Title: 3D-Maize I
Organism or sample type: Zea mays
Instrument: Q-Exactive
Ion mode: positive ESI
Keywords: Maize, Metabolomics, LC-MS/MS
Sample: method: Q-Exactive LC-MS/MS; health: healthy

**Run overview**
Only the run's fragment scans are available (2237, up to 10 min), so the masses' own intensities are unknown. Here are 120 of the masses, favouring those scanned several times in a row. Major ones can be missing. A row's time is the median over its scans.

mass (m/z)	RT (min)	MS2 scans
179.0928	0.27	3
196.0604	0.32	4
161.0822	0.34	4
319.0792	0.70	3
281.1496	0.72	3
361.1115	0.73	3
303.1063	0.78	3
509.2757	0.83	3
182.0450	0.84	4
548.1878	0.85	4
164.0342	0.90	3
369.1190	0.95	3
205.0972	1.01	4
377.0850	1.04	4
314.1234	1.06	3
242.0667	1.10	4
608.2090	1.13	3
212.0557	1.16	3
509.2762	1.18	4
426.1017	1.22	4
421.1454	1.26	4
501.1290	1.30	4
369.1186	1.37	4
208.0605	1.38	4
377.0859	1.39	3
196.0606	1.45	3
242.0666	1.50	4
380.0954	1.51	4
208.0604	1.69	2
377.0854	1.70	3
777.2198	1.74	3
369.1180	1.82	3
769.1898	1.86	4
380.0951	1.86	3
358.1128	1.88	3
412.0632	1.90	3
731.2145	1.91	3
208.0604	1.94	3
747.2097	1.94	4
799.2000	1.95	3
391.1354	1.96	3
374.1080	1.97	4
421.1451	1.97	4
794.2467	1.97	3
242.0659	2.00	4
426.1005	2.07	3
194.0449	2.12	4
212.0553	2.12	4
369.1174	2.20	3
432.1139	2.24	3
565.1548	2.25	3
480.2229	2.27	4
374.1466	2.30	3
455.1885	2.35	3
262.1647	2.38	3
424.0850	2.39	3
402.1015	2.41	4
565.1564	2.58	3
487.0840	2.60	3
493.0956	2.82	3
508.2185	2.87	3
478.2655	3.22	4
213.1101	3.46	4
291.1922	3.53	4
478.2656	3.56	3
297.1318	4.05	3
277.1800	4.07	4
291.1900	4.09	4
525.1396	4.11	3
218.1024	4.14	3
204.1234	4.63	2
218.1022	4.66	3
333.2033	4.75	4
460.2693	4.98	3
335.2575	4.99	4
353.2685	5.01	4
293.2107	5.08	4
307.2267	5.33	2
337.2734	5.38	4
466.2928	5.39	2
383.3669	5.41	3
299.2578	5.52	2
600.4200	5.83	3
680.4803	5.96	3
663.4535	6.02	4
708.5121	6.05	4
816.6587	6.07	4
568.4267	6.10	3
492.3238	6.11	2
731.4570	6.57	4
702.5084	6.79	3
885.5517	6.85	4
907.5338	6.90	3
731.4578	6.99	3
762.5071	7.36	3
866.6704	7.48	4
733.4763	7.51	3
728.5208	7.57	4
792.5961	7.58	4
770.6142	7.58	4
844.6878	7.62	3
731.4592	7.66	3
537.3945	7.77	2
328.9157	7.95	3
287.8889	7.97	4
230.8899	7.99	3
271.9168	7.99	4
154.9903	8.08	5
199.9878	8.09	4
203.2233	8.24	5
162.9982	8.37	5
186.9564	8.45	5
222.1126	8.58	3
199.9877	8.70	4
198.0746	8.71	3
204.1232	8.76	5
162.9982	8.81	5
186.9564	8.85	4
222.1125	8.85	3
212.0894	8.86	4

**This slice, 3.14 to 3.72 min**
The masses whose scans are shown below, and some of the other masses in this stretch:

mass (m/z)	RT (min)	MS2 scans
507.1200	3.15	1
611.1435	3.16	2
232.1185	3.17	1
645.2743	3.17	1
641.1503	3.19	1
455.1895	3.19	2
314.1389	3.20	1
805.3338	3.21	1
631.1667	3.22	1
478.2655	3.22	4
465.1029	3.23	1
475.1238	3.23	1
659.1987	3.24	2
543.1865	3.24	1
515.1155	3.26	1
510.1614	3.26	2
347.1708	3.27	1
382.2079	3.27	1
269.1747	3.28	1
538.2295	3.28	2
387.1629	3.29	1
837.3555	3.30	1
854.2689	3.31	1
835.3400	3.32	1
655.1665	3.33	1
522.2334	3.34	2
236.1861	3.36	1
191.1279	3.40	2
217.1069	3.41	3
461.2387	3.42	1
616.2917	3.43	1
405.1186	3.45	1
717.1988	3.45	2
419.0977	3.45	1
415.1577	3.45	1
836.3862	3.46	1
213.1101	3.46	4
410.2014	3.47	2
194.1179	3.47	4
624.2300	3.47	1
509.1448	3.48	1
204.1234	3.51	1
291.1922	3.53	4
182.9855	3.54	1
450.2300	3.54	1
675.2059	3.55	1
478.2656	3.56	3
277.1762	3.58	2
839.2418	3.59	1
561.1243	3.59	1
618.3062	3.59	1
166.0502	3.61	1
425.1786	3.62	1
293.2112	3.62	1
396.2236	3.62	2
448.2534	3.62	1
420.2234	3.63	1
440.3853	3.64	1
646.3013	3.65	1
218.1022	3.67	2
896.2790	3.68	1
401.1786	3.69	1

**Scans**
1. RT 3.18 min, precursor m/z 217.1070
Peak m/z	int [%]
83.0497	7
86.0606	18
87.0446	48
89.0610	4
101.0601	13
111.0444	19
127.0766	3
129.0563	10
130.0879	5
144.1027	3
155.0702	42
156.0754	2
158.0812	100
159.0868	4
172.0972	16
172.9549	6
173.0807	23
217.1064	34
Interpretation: Ion formula probably C10H17O5+. Possibly formed in the source. Estimated probability 0.53.
Peaks: 83.0497 C5H7O+; 87.0446 C4H7O2+; 101.0601 C5H9O2+; 111.0444 C6H7O2+; 155.0702 C8H11O3+ loss of C2H6O2; 173.0807 C8H13O4+ loss of C2H4O; 217.1064 C10H17O5+ (precursor)

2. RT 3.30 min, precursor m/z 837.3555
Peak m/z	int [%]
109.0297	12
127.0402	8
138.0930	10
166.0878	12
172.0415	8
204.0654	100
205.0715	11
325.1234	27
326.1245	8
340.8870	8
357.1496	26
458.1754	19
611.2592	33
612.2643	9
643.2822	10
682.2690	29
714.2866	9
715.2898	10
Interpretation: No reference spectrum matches. No confident formula.

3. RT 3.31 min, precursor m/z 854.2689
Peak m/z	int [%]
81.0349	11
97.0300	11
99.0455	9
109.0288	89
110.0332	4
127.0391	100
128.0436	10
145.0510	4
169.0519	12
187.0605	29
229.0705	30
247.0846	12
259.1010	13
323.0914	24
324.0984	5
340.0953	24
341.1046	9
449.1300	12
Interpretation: Ion formula probably C38H48NO21+. Estimated probability 0.51.
Peaks: 109.0288 C6H5O2+; 127.0391 C6H7O3+; 169.0519 C11H7NO+•; 187.0605 C8H11O5+; 229.0705 C10H13O6+; 247.0846 C13H13NO4+•; 259.1010 C18H13NO+•; 323.0914 C19H15O5+; 340.0953 C19H16O6+•; 449.1300 C18H25O13+

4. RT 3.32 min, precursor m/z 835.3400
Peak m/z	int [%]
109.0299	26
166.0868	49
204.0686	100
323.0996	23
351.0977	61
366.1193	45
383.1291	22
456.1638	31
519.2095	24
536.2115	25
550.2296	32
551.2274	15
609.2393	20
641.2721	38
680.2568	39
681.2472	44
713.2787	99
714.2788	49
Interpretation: Ion formula probably C42H51N4O14+. A better scan would help confirm this. Estimated probability 0.75.
Peaks: 166.0868 C9H12NO2+; 204.0686 C14H8N2+•; 351.0977 C19H15N2O5+; 366.1193 C17H20NO8+; 550.2296 C27H36NO11+; 641.2721 C33H41N2O11+; 713.2787 C37H45O14+; 714.2788 C36H44NO14+

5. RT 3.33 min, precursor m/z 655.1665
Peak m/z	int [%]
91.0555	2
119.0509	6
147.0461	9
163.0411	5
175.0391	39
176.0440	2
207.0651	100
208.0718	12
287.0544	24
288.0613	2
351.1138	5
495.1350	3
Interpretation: Ion formula C32H31O15+; adduct and structure open. Estimated probability 1.00.
Peaks: 175.0391 C10H7O3+; 207.0651 C11H11O4+; 287.0544 C15H11O6+

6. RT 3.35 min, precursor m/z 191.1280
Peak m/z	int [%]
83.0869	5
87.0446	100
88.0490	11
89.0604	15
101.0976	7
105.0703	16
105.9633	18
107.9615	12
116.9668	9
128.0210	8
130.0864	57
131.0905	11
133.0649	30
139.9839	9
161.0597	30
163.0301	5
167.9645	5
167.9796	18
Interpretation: Ion C9H19O4+, likely [M+H]+ of C9H18O4; structure open. Some main peaks are unassigned, so the spectrum may be mixed.

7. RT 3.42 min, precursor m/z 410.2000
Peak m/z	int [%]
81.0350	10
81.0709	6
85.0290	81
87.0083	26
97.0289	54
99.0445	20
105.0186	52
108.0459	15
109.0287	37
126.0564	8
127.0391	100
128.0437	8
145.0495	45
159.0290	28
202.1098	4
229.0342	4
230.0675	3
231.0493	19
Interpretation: Ion C17H32NO10+, likely [M+NH4]+ of C17H28O10; structure open. Estimated probability 0.91.
Candidates for C17H28O10 [M+NH4]+, with the chance of each: CCCCCCCC(=O)OC1OC(COC(=O)CC(=O)O)C(O)C(O)C1O (in silico) 0.19; none of these 0.81
Peaks: 81.0709 C6H9+; 85.0290 C4H5O2+; 87.0083 C3H3O3+; 97.0289 C5H5O2+; 99.0445 C5H7O2+; 105.0186 C3H5O4+; 109.0287 C6H5O2+; 127.0391 C6H7O3+; 145.0495 C6H9O4+; 159.0290 C6H7O5+

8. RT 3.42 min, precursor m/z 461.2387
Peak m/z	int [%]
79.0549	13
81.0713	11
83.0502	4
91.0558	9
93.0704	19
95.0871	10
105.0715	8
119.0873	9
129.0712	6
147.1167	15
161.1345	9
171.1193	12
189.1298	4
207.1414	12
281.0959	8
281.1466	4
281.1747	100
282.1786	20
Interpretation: Ion formula probably C22H37O10+. Another ion of the same compound would help confirm this. Estimated probability 0.70.
Peaks: 79.0549 C6H7+; 93.0704 C7H9+; 129.0712 C10H9+; 147.1167 C11H15+; 281.1747 C16H25O4+

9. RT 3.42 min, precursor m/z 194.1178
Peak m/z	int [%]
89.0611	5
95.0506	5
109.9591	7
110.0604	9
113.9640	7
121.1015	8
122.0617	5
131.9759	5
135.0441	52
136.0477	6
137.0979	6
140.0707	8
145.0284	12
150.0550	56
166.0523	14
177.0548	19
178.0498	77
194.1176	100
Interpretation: Ion formula probably C11H16NO2+. Estimated probability 0.52.
Peaks: 110.0604 C6H8NO+ loss of C5H8O; 121.1015 C9H13+ loss of C2H3NO2; 135.0441 C8H7O2+ loss of C3H9N; 140.0707 C7H10NO2+ loss of C4H6; 150.0550 C8H8NO2+ loss of C3H8; 194.1176 C11H16NO2+ (precursor)

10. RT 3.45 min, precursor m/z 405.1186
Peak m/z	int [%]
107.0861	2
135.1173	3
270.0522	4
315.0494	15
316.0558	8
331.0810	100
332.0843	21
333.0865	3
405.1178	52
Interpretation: Ion C20H21O9+, likely [M+H]+ of C20H20O9; structure open. Estimated probability 0.91.
Peaks: 315.0494 C16H11O7+ loss of C4H10O2; 331.0810 C17H15O7+ loss of C3H6O2; 405.1178 C20H21O9+ (precursor)

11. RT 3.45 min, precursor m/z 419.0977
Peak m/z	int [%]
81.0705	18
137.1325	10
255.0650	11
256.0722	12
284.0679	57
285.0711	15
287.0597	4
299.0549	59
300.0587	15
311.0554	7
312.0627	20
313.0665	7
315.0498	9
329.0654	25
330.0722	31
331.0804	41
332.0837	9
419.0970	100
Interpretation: Ion formula C20H19O10+; adduct and structure open. Estimated probability 0.95.
Peaks: 81.0705 C6H9+; 255.0650 C15H11O4+; 284.0679 C16H12O5+•; 299.0549 C16H11O6+; 311.0554 C17H11O6+; 312.0627 C17H12O6+•; 315.0498 C16H11O7+; 329.0654 C17H13O7+ loss of C3H6O3; 331.0804 C17H15O7+ loss of C3H4O3; 419.0970 C20H19O10+ (precursor)

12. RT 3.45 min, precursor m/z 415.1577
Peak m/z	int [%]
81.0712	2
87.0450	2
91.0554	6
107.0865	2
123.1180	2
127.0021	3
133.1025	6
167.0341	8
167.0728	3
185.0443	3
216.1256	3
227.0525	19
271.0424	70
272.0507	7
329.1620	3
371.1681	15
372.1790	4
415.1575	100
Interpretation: Elutes with scan 7, and together they fit one molecule, C17H28O10, as [M+NH4]+ there and [M+Na]+ here. That would make the ion C17H28NaO10+.
Candidates for C17H28O10 [M+Na]+, with the chance of each: CCCCCCCC(=O)OC1OC(COC(=O)CC(=O)O)C(O)C(O)C1O (in silico) 0.19; none of these 0.81
Peaks: 91.0554 C7H7+; 167.0341 C8H7O4+; 227.0525 C8H12NaO6+; 271.0424 C9H12NaO8+; 371.1681 C16H28NaO8+ loss of CO2; 415.1575 C17H28NaO10+ (precursor)

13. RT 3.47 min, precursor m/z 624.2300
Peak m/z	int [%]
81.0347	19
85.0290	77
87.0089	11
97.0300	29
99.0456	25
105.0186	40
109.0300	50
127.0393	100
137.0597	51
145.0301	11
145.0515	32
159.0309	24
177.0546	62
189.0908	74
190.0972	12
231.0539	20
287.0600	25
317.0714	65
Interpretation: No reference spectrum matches. No confident formula. Fragments with one fitting formula: 127.0393 C6H7O3+, 105.0186 C3H5O4+, 85.0290 C4H5O2+.

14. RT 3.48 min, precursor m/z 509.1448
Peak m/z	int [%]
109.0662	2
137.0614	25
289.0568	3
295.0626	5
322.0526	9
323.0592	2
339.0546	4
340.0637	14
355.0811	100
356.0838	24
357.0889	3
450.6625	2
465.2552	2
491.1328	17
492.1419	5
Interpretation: Formula C21H17FN10O5 ([M+H]+), rings plus double bonds: 18. No structure assigned.
Peaks: 137.0614 C5H10FO3+; 491.1328 C21H16FN10O4+ loss of H2O

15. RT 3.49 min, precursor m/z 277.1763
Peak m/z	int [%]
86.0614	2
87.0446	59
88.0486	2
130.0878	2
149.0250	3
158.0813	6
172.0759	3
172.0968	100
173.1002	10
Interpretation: Ion formula probably C12H25N2O5+. Estimated probability 0.90.
Peaks: 87.0446 C4H7O2+; 158.0813 C7H12NO3+; 172.0968 C8H14NO3+

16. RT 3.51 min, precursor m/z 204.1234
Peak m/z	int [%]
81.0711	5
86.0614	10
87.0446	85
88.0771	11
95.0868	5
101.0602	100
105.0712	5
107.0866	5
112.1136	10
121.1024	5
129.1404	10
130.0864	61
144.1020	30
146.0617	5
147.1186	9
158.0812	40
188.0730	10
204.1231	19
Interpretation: Ion formula C9H18NO4+; adduct and structure open. Estimated probability 0.99.
Peaks: 87.0446 C4H7O2+; 101.0602 C5H9O2+; 107.0866 C8H11+; 130.0864 C6H12NO2+ loss of C3H6O2; 144.1020 C7H14NO2+ loss of C2H4O2; 158.0812 C7H12NO3+ loss of C2H6O; 204.1231 C9H18NO4+ (precursor)

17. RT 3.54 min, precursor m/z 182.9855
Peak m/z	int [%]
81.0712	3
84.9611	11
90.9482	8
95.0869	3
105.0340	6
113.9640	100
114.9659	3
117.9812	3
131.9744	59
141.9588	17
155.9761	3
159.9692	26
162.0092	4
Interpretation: Likely inorganic or metal-containing ion. Estimated probability 0.80.

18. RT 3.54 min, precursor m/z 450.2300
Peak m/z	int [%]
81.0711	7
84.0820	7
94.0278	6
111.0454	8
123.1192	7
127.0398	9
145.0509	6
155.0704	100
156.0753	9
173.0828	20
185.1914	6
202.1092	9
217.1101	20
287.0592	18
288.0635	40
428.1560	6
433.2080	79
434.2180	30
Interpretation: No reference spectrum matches. No confident formula. Fragments with one fitting formula: 127.0398 C6H7O3+.

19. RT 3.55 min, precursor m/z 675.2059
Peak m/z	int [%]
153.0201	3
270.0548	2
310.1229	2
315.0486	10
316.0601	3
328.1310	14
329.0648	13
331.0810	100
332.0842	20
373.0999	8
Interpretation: Ion formula probably C36H35O13+. Estimated probability 0.51.
Peaks: 328.1310 C19H20O5+•; 329.0648 C17H13O7+; 331.0810 C17H15O7+; 373.0999 C12H21O13+

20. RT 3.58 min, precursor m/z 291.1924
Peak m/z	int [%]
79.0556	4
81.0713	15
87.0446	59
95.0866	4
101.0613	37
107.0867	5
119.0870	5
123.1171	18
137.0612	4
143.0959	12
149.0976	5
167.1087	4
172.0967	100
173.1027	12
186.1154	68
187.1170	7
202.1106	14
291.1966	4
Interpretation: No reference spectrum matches. No confident formula. Fragments with one fitting formula: 123.1171 C9H15+, 87.0446 C4H7O2+.

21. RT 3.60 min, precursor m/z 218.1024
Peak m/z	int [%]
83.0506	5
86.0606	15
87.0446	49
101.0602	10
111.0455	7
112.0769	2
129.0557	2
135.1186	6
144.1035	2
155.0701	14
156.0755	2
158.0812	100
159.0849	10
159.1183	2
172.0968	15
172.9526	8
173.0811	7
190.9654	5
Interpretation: Ion C9H16NO5+, likely [M+H]+ of C9H15NO5; structure open. Estimated probability 0.98.
Candidates for C9H15NO5 [M+H]+, with the chance of each: 2-[2-acetyloxyethyl(formyl)amino]ethyl acetate, CC(=O)OCCN(C=O)CCOC(C)=O 0.11; none of these 0.89
Peaks: 86.0606 C4H8NO+; 87.0446 C4H7O2+; 101.0602 C5H9O2+; 155.0701 C8H11O3+ loss of CH5NO2; 158.0812 C7H12NO3+ loss of C2H4O2; 172.0968 C8H14NO3+ loss of CH2O2; 173.0811 C8H13O4+ loss of CH3NO

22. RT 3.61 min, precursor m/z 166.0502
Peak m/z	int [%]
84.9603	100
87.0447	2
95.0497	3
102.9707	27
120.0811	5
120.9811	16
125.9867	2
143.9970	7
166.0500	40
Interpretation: Probably not a sample metabolite as such: calcium adduct ion, CaC2H12N3O3+. Estimated probability 0.59.

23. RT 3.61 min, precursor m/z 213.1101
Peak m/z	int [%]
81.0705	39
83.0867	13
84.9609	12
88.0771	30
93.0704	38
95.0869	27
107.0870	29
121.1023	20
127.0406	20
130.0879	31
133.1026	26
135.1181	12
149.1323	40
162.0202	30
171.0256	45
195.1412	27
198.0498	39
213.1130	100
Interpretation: This mass peaks at the same time as that of scan 6, and together they fit one molecule, C9H18O4, as [M+H]+ there and [M+Na]+ here. Going by this scan only: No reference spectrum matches. No confident formula.

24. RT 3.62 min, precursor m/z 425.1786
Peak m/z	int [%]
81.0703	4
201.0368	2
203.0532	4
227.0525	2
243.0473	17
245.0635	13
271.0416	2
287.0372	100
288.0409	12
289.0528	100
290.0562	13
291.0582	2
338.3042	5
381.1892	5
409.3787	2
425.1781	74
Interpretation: Ion C19H30NaO9+, likely [M+Na]+ of C19H30O9; structure open. Estimated probability 0.97.
Candidates for C19H30O9 [M+Na]+, with the chance of each: C=CC(C)(CCC=C(C)C)OC1OC(COC(=O)CC(=O)O)C(O)C(O)C1O 0.49; CC(C)=CCCC(C)=CCOC1OC(COC(=O)CC(=O)O)C(O)C(O)C1O 0.18; none of these 0.33
Peaks: 81.0703 C6H9+; 243.0473 C8H12NaO7+; 245.0635 C8H14NaO7+; 287.0372 C9H12NaO9+; 289.0528 C9H14NaO9+; 381.1892 C18H30NaO7+ loss of CO2; 425.1781 C19H30NaO9+ (precursor)

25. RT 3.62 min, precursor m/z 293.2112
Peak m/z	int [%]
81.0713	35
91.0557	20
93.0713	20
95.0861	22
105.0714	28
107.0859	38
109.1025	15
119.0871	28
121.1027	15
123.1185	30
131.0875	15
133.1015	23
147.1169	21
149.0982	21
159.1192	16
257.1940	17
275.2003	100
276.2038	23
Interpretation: Ion formula C18H29O3+; adduct and structure open. A better scan would help confirm this.

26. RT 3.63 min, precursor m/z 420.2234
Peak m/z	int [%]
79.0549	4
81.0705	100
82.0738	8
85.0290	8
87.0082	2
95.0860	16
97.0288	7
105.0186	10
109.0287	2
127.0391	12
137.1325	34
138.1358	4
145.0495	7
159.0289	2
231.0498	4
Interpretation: Comes out with scan 24, and the two masses fit one molecule, C19H30O9, as [M+Na]+ there and [M+NH4]+ here. The ion is then C19H34NO9+.
Candidates for C19H30O9 [M+NH4]+, with the chance of each: C=CC(C)(CCC=C(C)C)OC1OC(COC(=O)CC(=O)O)C(O)C(O)C1O 0.44; CC(C)=CCCC(C)=CCOC1OC(COC(=O)CC(=O)O)C(O)C(O)C1O 0.33; none of these 0.23
Peaks: 79.0549 C6H7+; 81.0705 C6H9+; 85.0290 C4H5O2+; 95.0860 C7H11+; 97.0288 C5H5O2+; 105.0186 C3H5O4+; 127.0391 C6H7O3+; 137.1325 C10H17+; 145.0495 C6H9O4+; 231.0498 C9H11O7+

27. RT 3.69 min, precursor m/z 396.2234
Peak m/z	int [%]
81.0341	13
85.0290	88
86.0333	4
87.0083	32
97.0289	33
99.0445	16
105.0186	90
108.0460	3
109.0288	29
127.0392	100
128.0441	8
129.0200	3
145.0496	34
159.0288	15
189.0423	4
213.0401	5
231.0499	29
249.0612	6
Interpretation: Ion C17H34NO9+, likely [M+NH4]+ of C17H30O9; structure open. Estimated probability 1.00.
Candidates for C17H30O9 [M+NH4]+, with the chance of each: CCCCCCCCOC1OC(COC(=O)CC(=O)O)C(O)C(O)C1O (in silico) 0.17; none of these 0.83
Peaks: 81.0341 C5H5O+; 85.0290 C4H5O2+; 87.0083 C3H3O3+; 97.0289 C5H5O2+; 99.0445 C5H7O2+; 105.0186 C3H5O4+; 109.0288 C6H5O2+; 127.0392 C6H7O3+; 145.0496 C6H9O4+; 159.0288 C6H7O5+; 213.0401 C9H9O6+

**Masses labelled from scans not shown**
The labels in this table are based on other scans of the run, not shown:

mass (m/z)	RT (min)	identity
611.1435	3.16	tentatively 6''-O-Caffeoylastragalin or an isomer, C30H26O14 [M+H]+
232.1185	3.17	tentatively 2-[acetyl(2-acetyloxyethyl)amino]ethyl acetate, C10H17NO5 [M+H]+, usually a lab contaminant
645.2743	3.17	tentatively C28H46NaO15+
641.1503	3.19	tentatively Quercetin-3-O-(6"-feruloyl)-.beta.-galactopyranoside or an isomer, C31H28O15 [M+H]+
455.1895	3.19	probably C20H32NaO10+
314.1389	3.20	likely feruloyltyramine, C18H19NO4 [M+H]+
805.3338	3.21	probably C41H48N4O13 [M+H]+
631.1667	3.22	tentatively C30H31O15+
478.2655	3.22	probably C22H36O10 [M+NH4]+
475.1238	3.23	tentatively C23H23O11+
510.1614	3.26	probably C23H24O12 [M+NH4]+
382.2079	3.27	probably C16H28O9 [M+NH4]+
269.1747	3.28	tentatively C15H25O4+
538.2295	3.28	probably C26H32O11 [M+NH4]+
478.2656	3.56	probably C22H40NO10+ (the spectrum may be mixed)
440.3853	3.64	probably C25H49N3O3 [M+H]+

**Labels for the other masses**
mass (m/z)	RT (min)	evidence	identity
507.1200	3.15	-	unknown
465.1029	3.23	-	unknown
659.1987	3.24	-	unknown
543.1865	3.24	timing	probably [M+Na]+ of the molecule that gives 538.2295 (C26H32O11)
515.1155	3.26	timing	probably [M+Na]+ of the molecule that gives 510.1614 (C23H24O12)
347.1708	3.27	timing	probably [M+H-H2O]+ of the molecule that gives 382.2079 (C16H28O9)
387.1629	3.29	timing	probably [M+Na]+ of the molecule that gives 382.2079 (C16H28O9)
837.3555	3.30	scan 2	unknown
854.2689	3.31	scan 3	tentatively C38H48NO21+
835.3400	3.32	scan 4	tentatively C42H51N4O14+
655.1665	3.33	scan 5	C32H31O15+
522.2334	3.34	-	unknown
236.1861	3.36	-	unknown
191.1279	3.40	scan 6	probably C9H18O4 [M+H]+ (the spectrum may be mixed)
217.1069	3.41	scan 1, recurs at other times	tentatively C10H17O5+ (perhaps background, or a peak's tail)
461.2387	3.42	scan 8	tentatively C22H37O10+
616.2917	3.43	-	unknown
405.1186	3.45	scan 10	probably C20H20O9 [M+H]+
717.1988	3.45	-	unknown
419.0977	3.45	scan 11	C20H19O10+
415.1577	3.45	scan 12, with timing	probably [M+Na]+ of the molecule that gives 410.2014 (C17H28O10)
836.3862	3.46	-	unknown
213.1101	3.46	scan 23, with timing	probably [M+Na]+ of the molecule that gives 191.1279 (C9H18O4)
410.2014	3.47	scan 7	probably C17H28O10 [M+NH4]+
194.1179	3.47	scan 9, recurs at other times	tentatively C11H16NO2+ (perhaps background, or a peak's tail)
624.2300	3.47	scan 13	unknown
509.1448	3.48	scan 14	probably C21H17FN10O5 [M+H]+
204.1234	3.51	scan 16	C9H18NO4+
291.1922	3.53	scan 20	unknown
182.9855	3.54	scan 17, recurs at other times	probably an inorganic or metal-containing ion (perhaps background, or a peak's tail)
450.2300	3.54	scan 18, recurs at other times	unknown (perhaps background, or a peak's tail)
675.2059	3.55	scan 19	tentatively C36H35O13+
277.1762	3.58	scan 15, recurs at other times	tentatively C12H25N2O5+ (perhaps background, or a peak's tail)
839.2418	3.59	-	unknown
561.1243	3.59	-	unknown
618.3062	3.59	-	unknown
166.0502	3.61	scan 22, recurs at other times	probably a calcium adduct ion (perhaps background, or a peak's tail)
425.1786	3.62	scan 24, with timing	probably [M+Na]+ of the molecule that gives 420.2234 (C19H30O9)
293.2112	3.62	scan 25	probably C18H29O3+
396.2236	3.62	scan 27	probably C17H30O9 [M+NH4]+
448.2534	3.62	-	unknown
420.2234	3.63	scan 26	probably C19H30O9 [M+NH4]+
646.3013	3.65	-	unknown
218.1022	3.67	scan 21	probably C9H15NO5 [M+H]+
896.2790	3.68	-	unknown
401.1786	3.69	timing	probably [M+Na]+ of the molecule that gives 396.2236 (C17H30O9)

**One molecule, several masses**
- At 3.26 min, 2 masses probably come from one molecule, C23H24O12: 510.1614 [M+NH4]+ and 515.1155 [M+Na]+.
- At 3.27 min, 3 masses probably come from one molecule, C16H28O9: 382.2079 [M+NH4]+, 387.1629 [M+Na]+ and 347.1708 [M+H-H2O]+.
- At 3.28 min, 2 masses probably come from one molecule, C26H32O11: 538.2295 [M+NH4]+ and 543.1865 [M+Na]+.
- At 3.40 min, 2 masses probably come from one molecule, C9H18O4: 191.1279 [M+H]+ and 213.1101 [M+Na]+.
- At 3.47 min, 2 masses probably come from one molecule, C17H28O10: 410.2014 [M+NH4]+ and 415.1577 [M+Na]+.
- At 3.62 min, 2 masses probably come from one molecule, C17H30O9: 396.2236 [M+NH4]+ and 401.1786 [M+Na]+.
- At 3.63 min, 2 masses probably come from one molecule, C19H30O9: 420.2234 [M+NH4]+ and 425.1786 [M+Na]+.